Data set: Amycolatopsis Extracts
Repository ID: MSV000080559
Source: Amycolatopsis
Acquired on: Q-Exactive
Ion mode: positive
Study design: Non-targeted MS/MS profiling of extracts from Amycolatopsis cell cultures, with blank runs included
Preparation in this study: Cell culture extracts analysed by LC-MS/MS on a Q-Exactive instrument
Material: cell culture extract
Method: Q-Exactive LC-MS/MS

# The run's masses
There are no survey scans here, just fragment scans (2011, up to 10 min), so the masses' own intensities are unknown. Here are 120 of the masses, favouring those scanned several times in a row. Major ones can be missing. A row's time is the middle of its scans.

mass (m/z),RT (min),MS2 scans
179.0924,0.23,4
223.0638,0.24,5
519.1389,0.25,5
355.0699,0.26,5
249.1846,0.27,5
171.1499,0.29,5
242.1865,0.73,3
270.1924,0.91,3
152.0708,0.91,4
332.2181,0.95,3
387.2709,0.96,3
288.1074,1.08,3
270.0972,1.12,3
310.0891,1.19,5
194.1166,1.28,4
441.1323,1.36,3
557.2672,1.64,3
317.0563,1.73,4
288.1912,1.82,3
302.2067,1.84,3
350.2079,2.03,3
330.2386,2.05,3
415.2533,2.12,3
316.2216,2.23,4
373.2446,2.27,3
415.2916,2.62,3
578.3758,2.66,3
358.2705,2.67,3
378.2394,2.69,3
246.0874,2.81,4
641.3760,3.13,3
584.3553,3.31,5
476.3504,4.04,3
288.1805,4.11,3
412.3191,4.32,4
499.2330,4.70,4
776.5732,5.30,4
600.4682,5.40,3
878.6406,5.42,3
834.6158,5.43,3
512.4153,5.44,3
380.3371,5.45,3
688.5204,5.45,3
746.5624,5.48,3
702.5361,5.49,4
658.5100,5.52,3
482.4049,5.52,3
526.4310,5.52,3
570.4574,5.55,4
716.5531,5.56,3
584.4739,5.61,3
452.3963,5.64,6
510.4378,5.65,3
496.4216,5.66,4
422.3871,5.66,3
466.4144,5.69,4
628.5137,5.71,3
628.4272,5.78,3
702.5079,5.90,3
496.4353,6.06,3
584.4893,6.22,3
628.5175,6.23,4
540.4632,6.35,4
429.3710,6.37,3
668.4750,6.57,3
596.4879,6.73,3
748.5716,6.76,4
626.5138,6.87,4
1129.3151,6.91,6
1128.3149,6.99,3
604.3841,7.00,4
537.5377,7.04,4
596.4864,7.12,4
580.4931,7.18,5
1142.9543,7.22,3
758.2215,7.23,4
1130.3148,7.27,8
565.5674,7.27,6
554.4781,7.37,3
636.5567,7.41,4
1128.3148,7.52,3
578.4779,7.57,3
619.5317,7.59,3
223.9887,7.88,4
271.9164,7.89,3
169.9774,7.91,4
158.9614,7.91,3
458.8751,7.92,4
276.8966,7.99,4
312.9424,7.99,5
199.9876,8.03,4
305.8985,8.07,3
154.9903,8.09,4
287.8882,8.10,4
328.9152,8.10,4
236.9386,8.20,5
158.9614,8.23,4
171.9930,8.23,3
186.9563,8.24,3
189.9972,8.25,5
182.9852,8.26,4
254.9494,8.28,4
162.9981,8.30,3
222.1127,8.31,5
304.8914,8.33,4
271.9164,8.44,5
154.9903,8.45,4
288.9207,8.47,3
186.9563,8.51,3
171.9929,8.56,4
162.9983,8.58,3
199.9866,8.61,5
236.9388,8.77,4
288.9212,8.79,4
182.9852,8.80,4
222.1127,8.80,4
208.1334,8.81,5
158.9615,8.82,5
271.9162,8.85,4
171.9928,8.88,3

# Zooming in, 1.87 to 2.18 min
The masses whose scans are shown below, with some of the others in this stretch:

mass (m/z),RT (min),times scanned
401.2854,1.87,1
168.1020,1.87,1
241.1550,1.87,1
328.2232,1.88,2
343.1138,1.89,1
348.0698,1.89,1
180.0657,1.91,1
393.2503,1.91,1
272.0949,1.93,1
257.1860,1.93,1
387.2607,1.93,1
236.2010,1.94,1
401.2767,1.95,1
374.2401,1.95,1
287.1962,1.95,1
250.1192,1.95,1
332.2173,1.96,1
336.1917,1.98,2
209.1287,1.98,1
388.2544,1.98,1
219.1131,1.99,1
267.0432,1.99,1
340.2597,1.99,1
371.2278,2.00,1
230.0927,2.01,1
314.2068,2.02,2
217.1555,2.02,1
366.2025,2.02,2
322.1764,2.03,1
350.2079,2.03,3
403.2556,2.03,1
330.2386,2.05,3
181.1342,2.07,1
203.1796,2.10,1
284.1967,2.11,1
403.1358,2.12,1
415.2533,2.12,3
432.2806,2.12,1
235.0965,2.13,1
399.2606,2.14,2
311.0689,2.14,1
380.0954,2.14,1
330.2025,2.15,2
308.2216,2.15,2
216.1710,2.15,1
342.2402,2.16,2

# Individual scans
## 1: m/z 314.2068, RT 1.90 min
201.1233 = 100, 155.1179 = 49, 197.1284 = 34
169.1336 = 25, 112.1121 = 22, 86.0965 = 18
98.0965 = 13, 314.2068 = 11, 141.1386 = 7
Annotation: Likely formula C15H27N3O4 ([M+H]+, ion C15H28N3O4+). Estimated probability 0.70.
Peak formulas, by exact mass: 314.2068 = precursor; 201.1233 = C9H17N2O3+; 197.1284 = C10H17N2O2+; 169.1336 = C9H17N2O+; 155.1179 = C8H15N2O+; 141.1386 = C8H17N2+; 112.1121 = C7H14N+; 98.0965 = C6H12N+; 86.0965 = C5H12N+

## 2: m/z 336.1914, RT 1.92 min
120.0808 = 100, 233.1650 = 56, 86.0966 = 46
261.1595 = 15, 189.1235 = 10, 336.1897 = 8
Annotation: [M+H]+ of C17H25N3O4; a weak lead is Leu-Phe-Gly, CC(C)CC(N)C(=O)NC(Cc1ccccc1)C(=O)NCC(=O)O or something close to it. Estimated probability 0.52. Likely class: Polypeptides.
Peak formulas, by exact mass: 336.1897 = precursor; 261.1595 = C15H21N2O2+; 233.1650 = C14H21N2O+; 189.1235 = C8H17N2O3+; 120.0808 = C8H10N+; 86.0966 = C5H12N+
Chance of each structure for C17H25N3O4 [M+H]+: Leu-Phe-Gly, CC(C)CC(N)C(=O)NC(Cc1ccccc1)C(=O)NCC(=O)O 0.38; Ile-Phe-Gly, CCC(C)C(N)C(=O)NC(Cc1ccccc1)C(=O)NCC(=O)O 0.07; something else 0.55

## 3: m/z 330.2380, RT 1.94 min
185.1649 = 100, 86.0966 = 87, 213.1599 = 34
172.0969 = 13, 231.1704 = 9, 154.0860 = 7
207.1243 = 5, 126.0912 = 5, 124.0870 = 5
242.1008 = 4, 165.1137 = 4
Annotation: [M+H]+ of C16H31N3O4; a weak lead is Ile-Val-Val, CCC(C)C(N)C(=O)NC(C(=O)NC(C(=O)O)C(C)C)C(C)C or something close to it. Estimated probability 0.52. Likely class: Polypeptides.
Peak formulas, by exact mass: 231.1704 = C11H23N2O3+; 213.1599 = C11H21N2O2+; 185.1649 = C10H21N2O+; 172.0969 = C8H14NO3+; 154.0860 = C8H12NO2+; 126.0912 = C7H12NO+; 124.0870 = C6H10N3+; 86.0966 = C5H12N+
Chance of each structure for C16H31N3O4 [M+H]+: Ile-Val-Val, CCC(C)C(N)C(=O)NC(C(=O)NC(C(=O)O)C(C)C)C(C)C 0.22; Leu-Val-Val, CC(C)CC(N)C(=O)NC(C(=O)NC(C(=O)O)C(C)C)C(C)C 0.19; Val-Leu-Val, CC(C)CC(NC(=O)C(N)C(C)C)C(=O)NC(C(=O)O)C(C)C 0.03; something else 0.56

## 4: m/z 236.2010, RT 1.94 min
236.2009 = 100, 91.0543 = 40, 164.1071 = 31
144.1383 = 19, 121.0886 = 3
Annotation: The ion is C15H26NO+. Estimated probability 0.99. Likely class: Benzene and substituted derivatives.
Peak formulas, by exact mass: 236.2009 = precursor; 164.1071 = C10H14NO+; 144.1383 = C8H18NO+; 91.0543 = C7H7+
Chance of each structure for C15H26NO [M]+: C[N+](C)(CCCCCCO)Cc1ccccc1 (in silico) 0.21; something else 0.79

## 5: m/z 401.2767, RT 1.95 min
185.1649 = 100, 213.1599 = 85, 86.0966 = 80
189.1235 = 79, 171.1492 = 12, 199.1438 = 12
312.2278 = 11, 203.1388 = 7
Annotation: Likely formula C19H36N4O5 ([M+H]+, ion C19H37N4O5+). Estimated probability 0.95.
Peak formulas, by exact mass: 312.2278 = C16H30N3O3+; 213.1599 = C11H21N2O2+; 203.1388 = C9H19N2O3+; 199.1438 = C10H19N2O2+; 189.1235 = C8H17N2O3+; 185.1649 = C10H21N2O+; 171.1492 = C9H19N2O+; 86.0966 = C5H12N+

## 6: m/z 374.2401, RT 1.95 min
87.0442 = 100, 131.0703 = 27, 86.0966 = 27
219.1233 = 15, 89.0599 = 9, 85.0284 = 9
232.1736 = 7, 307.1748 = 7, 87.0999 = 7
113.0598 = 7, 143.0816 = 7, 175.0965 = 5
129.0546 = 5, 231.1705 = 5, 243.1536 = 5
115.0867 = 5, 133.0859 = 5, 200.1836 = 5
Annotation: Ion formula probably C15H36NO9+. Estimated probability 0.66.
Peak formulas, by exact mass: 307.1748 = C14H27O7+; 175.0965 = C8H15O4+; 133.0859 = C6H13O3+; 131.0703 = C6H11O3+; 129.0546 = C6H9O3+; 113.0598 = C6H9O2+; 89.0599 = C4H9O2+; 87.0442 = C4H7O2+; 85.0284 = C4H5O2+

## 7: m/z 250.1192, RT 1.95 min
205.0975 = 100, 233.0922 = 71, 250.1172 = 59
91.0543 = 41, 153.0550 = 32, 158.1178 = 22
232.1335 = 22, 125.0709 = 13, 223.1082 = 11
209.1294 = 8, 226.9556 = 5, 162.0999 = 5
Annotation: Formula C12H15N3O3 ([M+H]+), rings plus double bonds: 7. No structure assigned.
Peak formulas, by exact mass: 250.1172 = precursor; 233.0922 = C12H13N2O3+; 223.1082 = C11H15N2O3+; 205.0975 = C11H13N2O2+; 153.0550 = C8H9O3+; 125.0709 = C6H9N2O+; 91.0543 = C7H7+

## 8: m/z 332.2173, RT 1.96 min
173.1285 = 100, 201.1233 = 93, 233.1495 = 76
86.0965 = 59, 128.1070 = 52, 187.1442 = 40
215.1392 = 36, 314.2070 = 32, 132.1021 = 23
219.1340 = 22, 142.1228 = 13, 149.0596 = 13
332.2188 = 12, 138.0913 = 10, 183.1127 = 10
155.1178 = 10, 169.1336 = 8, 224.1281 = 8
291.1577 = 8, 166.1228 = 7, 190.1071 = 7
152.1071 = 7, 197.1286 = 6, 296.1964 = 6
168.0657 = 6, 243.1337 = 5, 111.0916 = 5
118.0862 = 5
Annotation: Likely formula C15H29N3O5 ([M+H]+, ion C15H30N3O5+). Estimated probability 0.99.
Peak formulas, by exact mass: 332.2188 = precursor; 314.2070 = C15H28N3O4+; 296.1964 = C15H26N3O3+; 243.1337 = C11H19N2O4+; 233.1495 = C10H21N2O4+; 224.1281 = C12H18NO3+; 219.1340 = C9H19N2O4+; 215.1392 = C10H19N2O3+; 201.1233 = C9H17N2O3+; 197.1286 = C10H17N2O2+; 190.1071 = C8H16NO4+; 187.1442 = C9H19N2O2+; 183.1127 = C9H15N2O2+; 173.1285 = C8H17N2O2+; 169.1336 = C9H17N2O+; 168.0657 = C8H10NO3+; 166.1228 = C10H16NO+; 155.1178 = C8H15N2O+; 152.1071 = C9H14NO+; 149.0596 = C9H9O2+; 142.1228 = C8H16NO+; 138.0913 = C8H12NO+; 132.1021 = C6H14NO2+; 128.1070 = C7H14NO+; 118.0862 = C5H12NO2+; 111.0916 = C6H11N2+; 86.0965 = C5H12N+
Chance of each structure for C15H29N3O5 [M+H]+: Val-Thr-Ile, CCC(C)C(NC(=O)C(NC(=O)C(N)C(C)C)C(C)O)C(=O)O 0.08; Val-Thr-Leu, CC(C)CC(NC(=O)C(NC(=O)C(N)C(C)C)C(C)O)C(=O)O 0.06; something else 0.86

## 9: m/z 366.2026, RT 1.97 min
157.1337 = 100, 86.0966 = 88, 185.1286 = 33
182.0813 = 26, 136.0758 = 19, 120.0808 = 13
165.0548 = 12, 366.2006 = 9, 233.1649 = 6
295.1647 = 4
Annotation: Likely formula C18H27N3O5 ([M+H]+, ion C18H28N3O5+). Estimated probability 0.99.
Peak formulas, by exact mass: 366.2006 = precursor; 295.1647 = C15H23N2O4+; 233.1649 = C14H21N2O+; 185.1286 = C9H17N2O2+; 182.0813 = C9H12NO3+; 165.0548 = C9H9O3+; 157.1337 = C8H17N2O+; 136.0758 = C8H10NO+; 120.0808 = C8H10N+; 86.0966 = C5H12N+
Chance of each structure for C18H27N3O5 [M+H]+: Ile-Ala-Tyr, CCC(C)C(N)C(=O)NC(C)C(=O)NC(Cc1ccc(O)cc1)C(=O)O 0.17; Ala-Ile-Tyr, CCC(C)C(NC(=O)C(C)N)C(=O)NC(Cc1ccc(O)cc1)C(=O)O 0.10; Leu-Ala-Tyr, CC(C)CC(N)C(=O)NC(C)C(=O)NC(Cc1ccc(O)cc1)C(=O)O 0.06; something else 0.67

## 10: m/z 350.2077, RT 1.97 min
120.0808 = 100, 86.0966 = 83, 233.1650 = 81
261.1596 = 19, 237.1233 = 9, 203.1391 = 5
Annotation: [M+H]+ of C18H27N3O4; a weak lead is Phe-Ile-Ala, CCC(C)C(NC(=O)C(N)Cc1ccccc1)C(=O)NC(C)C(=O)O or something close to it. Estimated probability 0.52.
Peak formulas, by exact mass: 261.1596 = C15H21N2O2+; 237.1233 = C12H17N2O3+; 233.1650 = C14H21N2O+; 203.1391 = C9H19N2O3+; 120.0808 = C8H10N+; 86.0966 = C5H12N+
Chance of each structure for C18H27N3O4 [M+H]+: Phe-Ile-Ala, CCC(C)C(NC(=O)C(N)Cc1ccccc1)C(=O)NC(C)C(=O)O 0.07; Leu-Phe-Ala, CC(C)CC(N)C(=O)NC(Cc1ccccc1)C(=O)NC(C)C(=O)O 0.06; Ile-Phe-Ala, CCC(C)C(N)C(=O)NC(Cc1ccccc1)C(=O)NC(C)C(=O)O 0.04; Phe-Ala-Ile, CCC(C)C(NC(=O)C(C)NC(=O)C(N)Cc1ccccc1)C(=O)O 0.03; something else 0.80

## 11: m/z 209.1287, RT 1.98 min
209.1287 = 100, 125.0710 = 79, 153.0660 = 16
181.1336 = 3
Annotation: The ion is C11H17N2O2+. Estimated probability 0.97.
Peak formulas, by exact mass: 209.1287 = precursor; 181.1336 = C10H17N2O+; 153.0660 = C7H9N2O2+; 125.0710 = C6H9N2O+

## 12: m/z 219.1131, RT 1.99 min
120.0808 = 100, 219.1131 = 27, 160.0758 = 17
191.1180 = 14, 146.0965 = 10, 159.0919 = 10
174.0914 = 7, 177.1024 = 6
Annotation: Likely formula C12H14N2O2 ([M+H]+, ion C12H15N2O2+). Estimated probability 0.89. Likely class: Carboxylic acids and derivatives.
Peak formulas, by exact mass: 219.1131 = precursor; 191.1180 = C11H15N2O+; 177.1024 = C10H13N2O+; 174.0914 = C11H12NO+; 160.0758 = C10H10NO+; 159.0919 = C10H11N2+; 146.0965 = C10H12N+; 120.0808 = C8H10N+
Chance of each structure for C12H14N2O2 [M+H]+: Cyclo(L-Phe-Ala), CC1NC(=O)C(Cc2ccccc2)NC1=O 0.31; something else 0.69

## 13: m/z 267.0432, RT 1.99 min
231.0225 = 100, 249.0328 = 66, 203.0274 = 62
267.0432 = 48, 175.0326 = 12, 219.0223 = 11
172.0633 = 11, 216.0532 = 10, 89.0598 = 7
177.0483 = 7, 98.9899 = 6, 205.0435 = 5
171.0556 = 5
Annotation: Likely formula C11H10N2O4S ([M+H]+, ion C11H11N2O4S+). Estimated probability 0.96.
Peak formulas, by exact mass: 267.0432 = precursor; 249.0328 = C11H9N2O3S+; 231.0225 = C11H7N2O2S+; 219.0223 = C10H7N2O2S+; 216.0532 = C11H8N2O3+•; 205.0435 = C10H9N2OS+; 203.0274 = C10H7N2OS+; 177.0483 = C9H9N2S+; 175.0326 = C9H7N2S+; 172.0633 = C10H8N2O+•; 171.0556 = C10H7N2O+; 98.9899 = C4H3OS+

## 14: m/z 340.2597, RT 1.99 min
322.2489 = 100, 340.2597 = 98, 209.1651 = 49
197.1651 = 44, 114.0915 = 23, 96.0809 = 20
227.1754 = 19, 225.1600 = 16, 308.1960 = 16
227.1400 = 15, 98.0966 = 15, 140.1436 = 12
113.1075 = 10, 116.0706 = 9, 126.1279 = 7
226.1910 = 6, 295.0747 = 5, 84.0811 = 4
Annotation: [M+H]+ of C18H33N3O3; best candidate, uncertain: O=C1CCCCCNC(=O)CCCCCNC(=O)CCCCCN1. Estimated probability 0.70.
Peak formulas, by exact mass: 340.2597 = precursor; 322.2489 = C18H32N3O2+; 227.1754 = C12H23N2O2+; 227.1400 = C11H19N2O3+; 226.1910 = C12H24N3O+; 225.1600 = C12H21N2O2+; 209.1651 = C12H21N2O+; 197.1651 = C11H21N2O+; 140.1436 = C9H18N+; 126.1279 = C8H16N+; 116.0706 = C5H10NO2+; 114.0915 = C6H12NO+; 113.1075 = C6H13N2+; 98.0966 = C6H12N+; 96.0809 = C6H10N+; 84.0811 = C5H10N+
Chance of each structure for C18H33N3O3 [M+H]+: O=C1CCCCCNC(=O)CCCCCNC(=O)CCCCCN1 0.70; something else 0.30

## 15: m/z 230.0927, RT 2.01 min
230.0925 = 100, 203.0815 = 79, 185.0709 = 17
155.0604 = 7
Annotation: Likely formula C12H11N3O2 ([M+H]+, ion C12H12N3O2+). Estimated probability 1.00.
Peak formulas, by exact mass: 230.0925 = precursor; 203.0815 = C11H11N2O2+; 185.0709 = C11H9N2O+; 155.0604 = C10H7N2+
Chance of each structure for C12H11N3O2 [M+H]+: Caerulomycinamide, COc1cc(C(N)=O)nc(-c2ccccn2)c1 0.48; something else 0.52

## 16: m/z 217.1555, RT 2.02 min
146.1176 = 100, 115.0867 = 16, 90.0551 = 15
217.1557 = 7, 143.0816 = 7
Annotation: Likely formula C10H20N2O3 ([M+H]+, ion C10H21N2O3+). Estimated probability 0.99.
Peak formulas, by exact mass: 217.1557 = precursor; 146.1176 = C7H16NO2+; 143.0816 = C6H11N2O2+; 115.0867 = C5H11N2O+; 90.0551 = C3H8NO2+
Chance of each structure for C10H20N2O3 [M+H]+: CCCCOC(=O)C(C)NC(=O)C(C)N (in silico) 0.14; CC(C)COC(=O)C(C)NC(=O)C(C)N 0.10; something else 0.76

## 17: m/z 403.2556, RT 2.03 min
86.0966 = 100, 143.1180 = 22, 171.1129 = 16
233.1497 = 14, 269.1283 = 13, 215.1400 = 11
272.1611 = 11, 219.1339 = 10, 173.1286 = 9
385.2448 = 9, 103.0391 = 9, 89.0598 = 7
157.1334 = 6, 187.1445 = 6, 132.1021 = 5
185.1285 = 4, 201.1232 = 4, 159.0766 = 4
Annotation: Likely formula C18H34N4O6 ([M+H]+, ion C18H35N4O6+). Estimated probability 0.94. Likely class: Polypeptides.
Peak formulas, by exact mass: 385.2448 = C18H33N4O5+; 272.1611 = C12H22N3O4+; 233.1497 = C10H21N2O4+; 219.1339 = C9H19N2O4+; 215.1400 = C10H19N2O3+; 201.1232 = C9H17N2O3+; 187.1445 = C9H19N2O2+; 185.1285 = C9H17N2O2+; 173.1286 = C8H17N2O2+; 171.1129 = C8H15N2O2+; 159.0766 = C6H11N2O3+; 157.1334 = C8H17N2O+; 143.1180 = C7H15N2O+; 132.1021 = C6H14NO2+; 103.0391 = C4H7O3+; 89.0598 = C4H9O2+; 86.0966 = C5H12N+

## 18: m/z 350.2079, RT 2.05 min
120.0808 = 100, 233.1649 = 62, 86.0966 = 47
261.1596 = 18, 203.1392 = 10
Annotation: [M+H]+ of C18H27N3O4; a weak lead is Phe-Ile-Ala, CCC(C)C(NC(=O)C(N)Cc1ccccc1)C(=O)NC(C)C(=O)O or something close to it. Estimated probability 0.52.
Peak formulas, by exact mass: 261.1596 = C15H21N2O2+; 233.1649 = C14H21N2O+; 203.1392 = C9H19N2O3+; 120.0808 = C8H10N+; 86.0966 = C5H12N+
Chance of each structure for C18H27N3O4 [M+H]+: Phe-Ile-Ala, CCC(C)C(NC(=O)C(N)Cc1ccccc1)C(=O)NC(C)C(=O)O 0.07; Leu-Phe-Ala, CC(C)CC(N)C(=O)NC(Cc1ccccc1)C(=O)NC(C)C(=O)O 0.06; Ile-Phe-Ala, CCC(C)C(N)C(=O)NC(Cc1ccccc1)C(=O)NC(C)C(=O)O 0.04; Phe-Ala-Ile, CCC(C)C(NC(=O)C(C)NC(=O)C(N)Cc1ccccc1)C(=O)O 0.03; something else 0.80

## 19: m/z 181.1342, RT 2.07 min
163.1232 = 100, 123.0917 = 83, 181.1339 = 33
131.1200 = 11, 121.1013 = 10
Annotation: The ion is C10H17N2O+. Estimated probability 0.99.
Peak formulas, by exact mass: 181.1339 = precursor; 163.1232 = C10H15N2+; 123.0917 = C7H11N2+; 121.1013 = C9H13+
Chance of each structure for C10H16N2O [M+H]+: 2-(5-Isopropyl-pyrazin-2-yl)-propan-2-ol, CC(C)c1cnc(C(C)(C)O)cn1 0.12; something else 0.88

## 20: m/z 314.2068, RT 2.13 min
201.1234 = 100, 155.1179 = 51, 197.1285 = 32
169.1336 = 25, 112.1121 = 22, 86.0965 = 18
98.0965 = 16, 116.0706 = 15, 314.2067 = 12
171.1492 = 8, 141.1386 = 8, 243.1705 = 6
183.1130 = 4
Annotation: Appears at about the same time as scan 8, and the two masses fit one molecule, C15H29N3O5, as [M+H]+ there and [M+H-H2O]+ here. That would make the ion C15H28N3O4+.
Peak formulas, by exact mass: 314.2067 = precursor; 243.1705 = C12H23N2O3+; 201.1234 = C9H17N2O3+; 197.1285 = C10H17N2O2+; 183.1130 = C9H15N2O2+; 171.1492 = C9H19N2O+; 169.1336 = C9H17N2O+; 155.1179 = C8H15N2O+; 141.1386 = C8H17N2+; 116.0706 = C5H10NO2+; 112.1121 = C7H14N+; 98.0965 = C6H12N+; 86.0965 = C5H12N+
Chance of each structure for C15H27N3O4 [M+H]+: CC(C)CC(N)C(=O)N1CCC(C(=O)NC(C)C(=O)O)CC1 0.11; something else 0.89

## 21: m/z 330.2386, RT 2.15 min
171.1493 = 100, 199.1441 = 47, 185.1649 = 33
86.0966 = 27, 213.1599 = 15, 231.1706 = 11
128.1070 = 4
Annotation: Likely formula C16H31N3O4 ([M+H]+, ion C16H32N3O4+). Estimated probability 1.00.
Peak formulas, by exact mass: 231.1706 = C11H23N2O3+; 213.1599 = C11H21N2O2+; 199.1441 = C10H19N2O2+; 185.1649 = C10H21N2O+; 171.1493 = C9H19N2O+; 128.1070 = C7H14NO+; 86.0966 = C5H12N+
Chance of each structure for C16H31N3O4 [M+H]+: Val-Val-Ile, CCC(C)C(NC(=O)C(NC(=O)C(N)C(C)C)C(C)C)C(=O)O 0.23; Val-Val-Leu, CC(C)CC(NC(=O)C(NC(=O)C(N)C(C)C)C(C)C)C(=O)O 0.16; something else 0.61

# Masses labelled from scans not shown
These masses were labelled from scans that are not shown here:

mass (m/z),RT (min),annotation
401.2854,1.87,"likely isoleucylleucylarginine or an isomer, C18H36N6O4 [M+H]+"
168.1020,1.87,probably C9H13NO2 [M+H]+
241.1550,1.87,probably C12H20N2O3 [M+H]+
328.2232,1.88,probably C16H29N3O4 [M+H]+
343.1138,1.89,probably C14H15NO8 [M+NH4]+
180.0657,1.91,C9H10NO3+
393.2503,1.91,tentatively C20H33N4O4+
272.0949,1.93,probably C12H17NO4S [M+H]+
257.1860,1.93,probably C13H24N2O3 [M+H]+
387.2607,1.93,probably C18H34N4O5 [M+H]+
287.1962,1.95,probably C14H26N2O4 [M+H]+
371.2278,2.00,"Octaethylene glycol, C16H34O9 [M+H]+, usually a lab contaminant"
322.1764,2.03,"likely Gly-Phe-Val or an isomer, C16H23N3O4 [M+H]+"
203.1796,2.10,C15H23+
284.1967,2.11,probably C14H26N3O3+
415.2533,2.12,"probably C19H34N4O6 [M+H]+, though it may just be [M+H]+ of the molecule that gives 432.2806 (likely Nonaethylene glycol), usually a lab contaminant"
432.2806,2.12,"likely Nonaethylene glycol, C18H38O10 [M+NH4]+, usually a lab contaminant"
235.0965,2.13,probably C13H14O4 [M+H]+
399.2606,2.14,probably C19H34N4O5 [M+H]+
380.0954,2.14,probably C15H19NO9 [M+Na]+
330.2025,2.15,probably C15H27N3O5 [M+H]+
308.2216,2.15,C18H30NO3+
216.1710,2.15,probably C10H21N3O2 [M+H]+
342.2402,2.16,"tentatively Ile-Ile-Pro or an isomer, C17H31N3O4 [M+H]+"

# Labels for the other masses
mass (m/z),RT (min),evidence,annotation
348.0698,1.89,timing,probably [M+Na]+ of the molecule that gives 343.1138 (C14H15NO8)
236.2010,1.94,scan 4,C15H26NO+
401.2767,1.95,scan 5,probably C19H36N4O5 [M+H]+
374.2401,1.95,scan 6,tentatively C15H36NO9+
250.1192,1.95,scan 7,probably C12H15N3O3 [M+H]+
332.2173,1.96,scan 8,probably C15H29N3O5 [M+H]+
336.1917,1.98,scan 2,"tentatively Leu-Phe-Gly or an isomer, C17H25N3O4 [M+H]+"
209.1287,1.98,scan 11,C11H17N2O2+
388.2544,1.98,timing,"probably [M+NH4]+ of the molecule that gives 371.2278 (Octaethylene glycol), usually a lab contaminant"
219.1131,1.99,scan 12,probably C12H14N2O2 [M+H]+
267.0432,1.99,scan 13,probably C11H10N2O4S [M+H]+
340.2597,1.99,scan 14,"tentatively O=C1CCCCCNC(=O)CCCCCNC(=O)CCCCCN1, C18H33N3O3 [M+H]+, usually a lab contaminant"
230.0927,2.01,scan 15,probably C12H11N3O2 [M+H]+
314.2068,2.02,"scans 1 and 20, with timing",probably [M+H-H2O]+ of the molecule that gives 332.2173 (C15H29N3O5)
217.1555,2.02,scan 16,probably C10H20N2O3 [M+H]+
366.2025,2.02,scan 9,probably C18H27N3O5 [M+H]+
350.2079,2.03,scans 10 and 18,"tentatively Phe-Ile-Ala or an isomer, C18H27N3O4 [M+H]+"
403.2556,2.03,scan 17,probably C18H34N4O6 [M+H]+
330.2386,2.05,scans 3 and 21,"tentatively Ile-Val-Val or an isomer, C16H31N3O4 [M+H]+"
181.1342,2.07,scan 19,C10H17N2O+
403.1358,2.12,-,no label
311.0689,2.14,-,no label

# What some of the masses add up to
- At 1.89 min, 2 masses probably come from one molecule, C14H15NO8: 343.1138 [M+NH4]+ and 348.0698 [M+Na]+.
- At 1.96 min, 2 masses probably come from one molecule, C15H29N3O5: 332.2173 [M+H]+ and 314.2068 [M+H-H2O]+.
- At 2.00 min, 2 masses probably come from one molecule, Octaethylene glycol (C16H34O9), usually a lab contaminant: 371.2278 [M+H]+ and 388.2544 [M+NH4]+.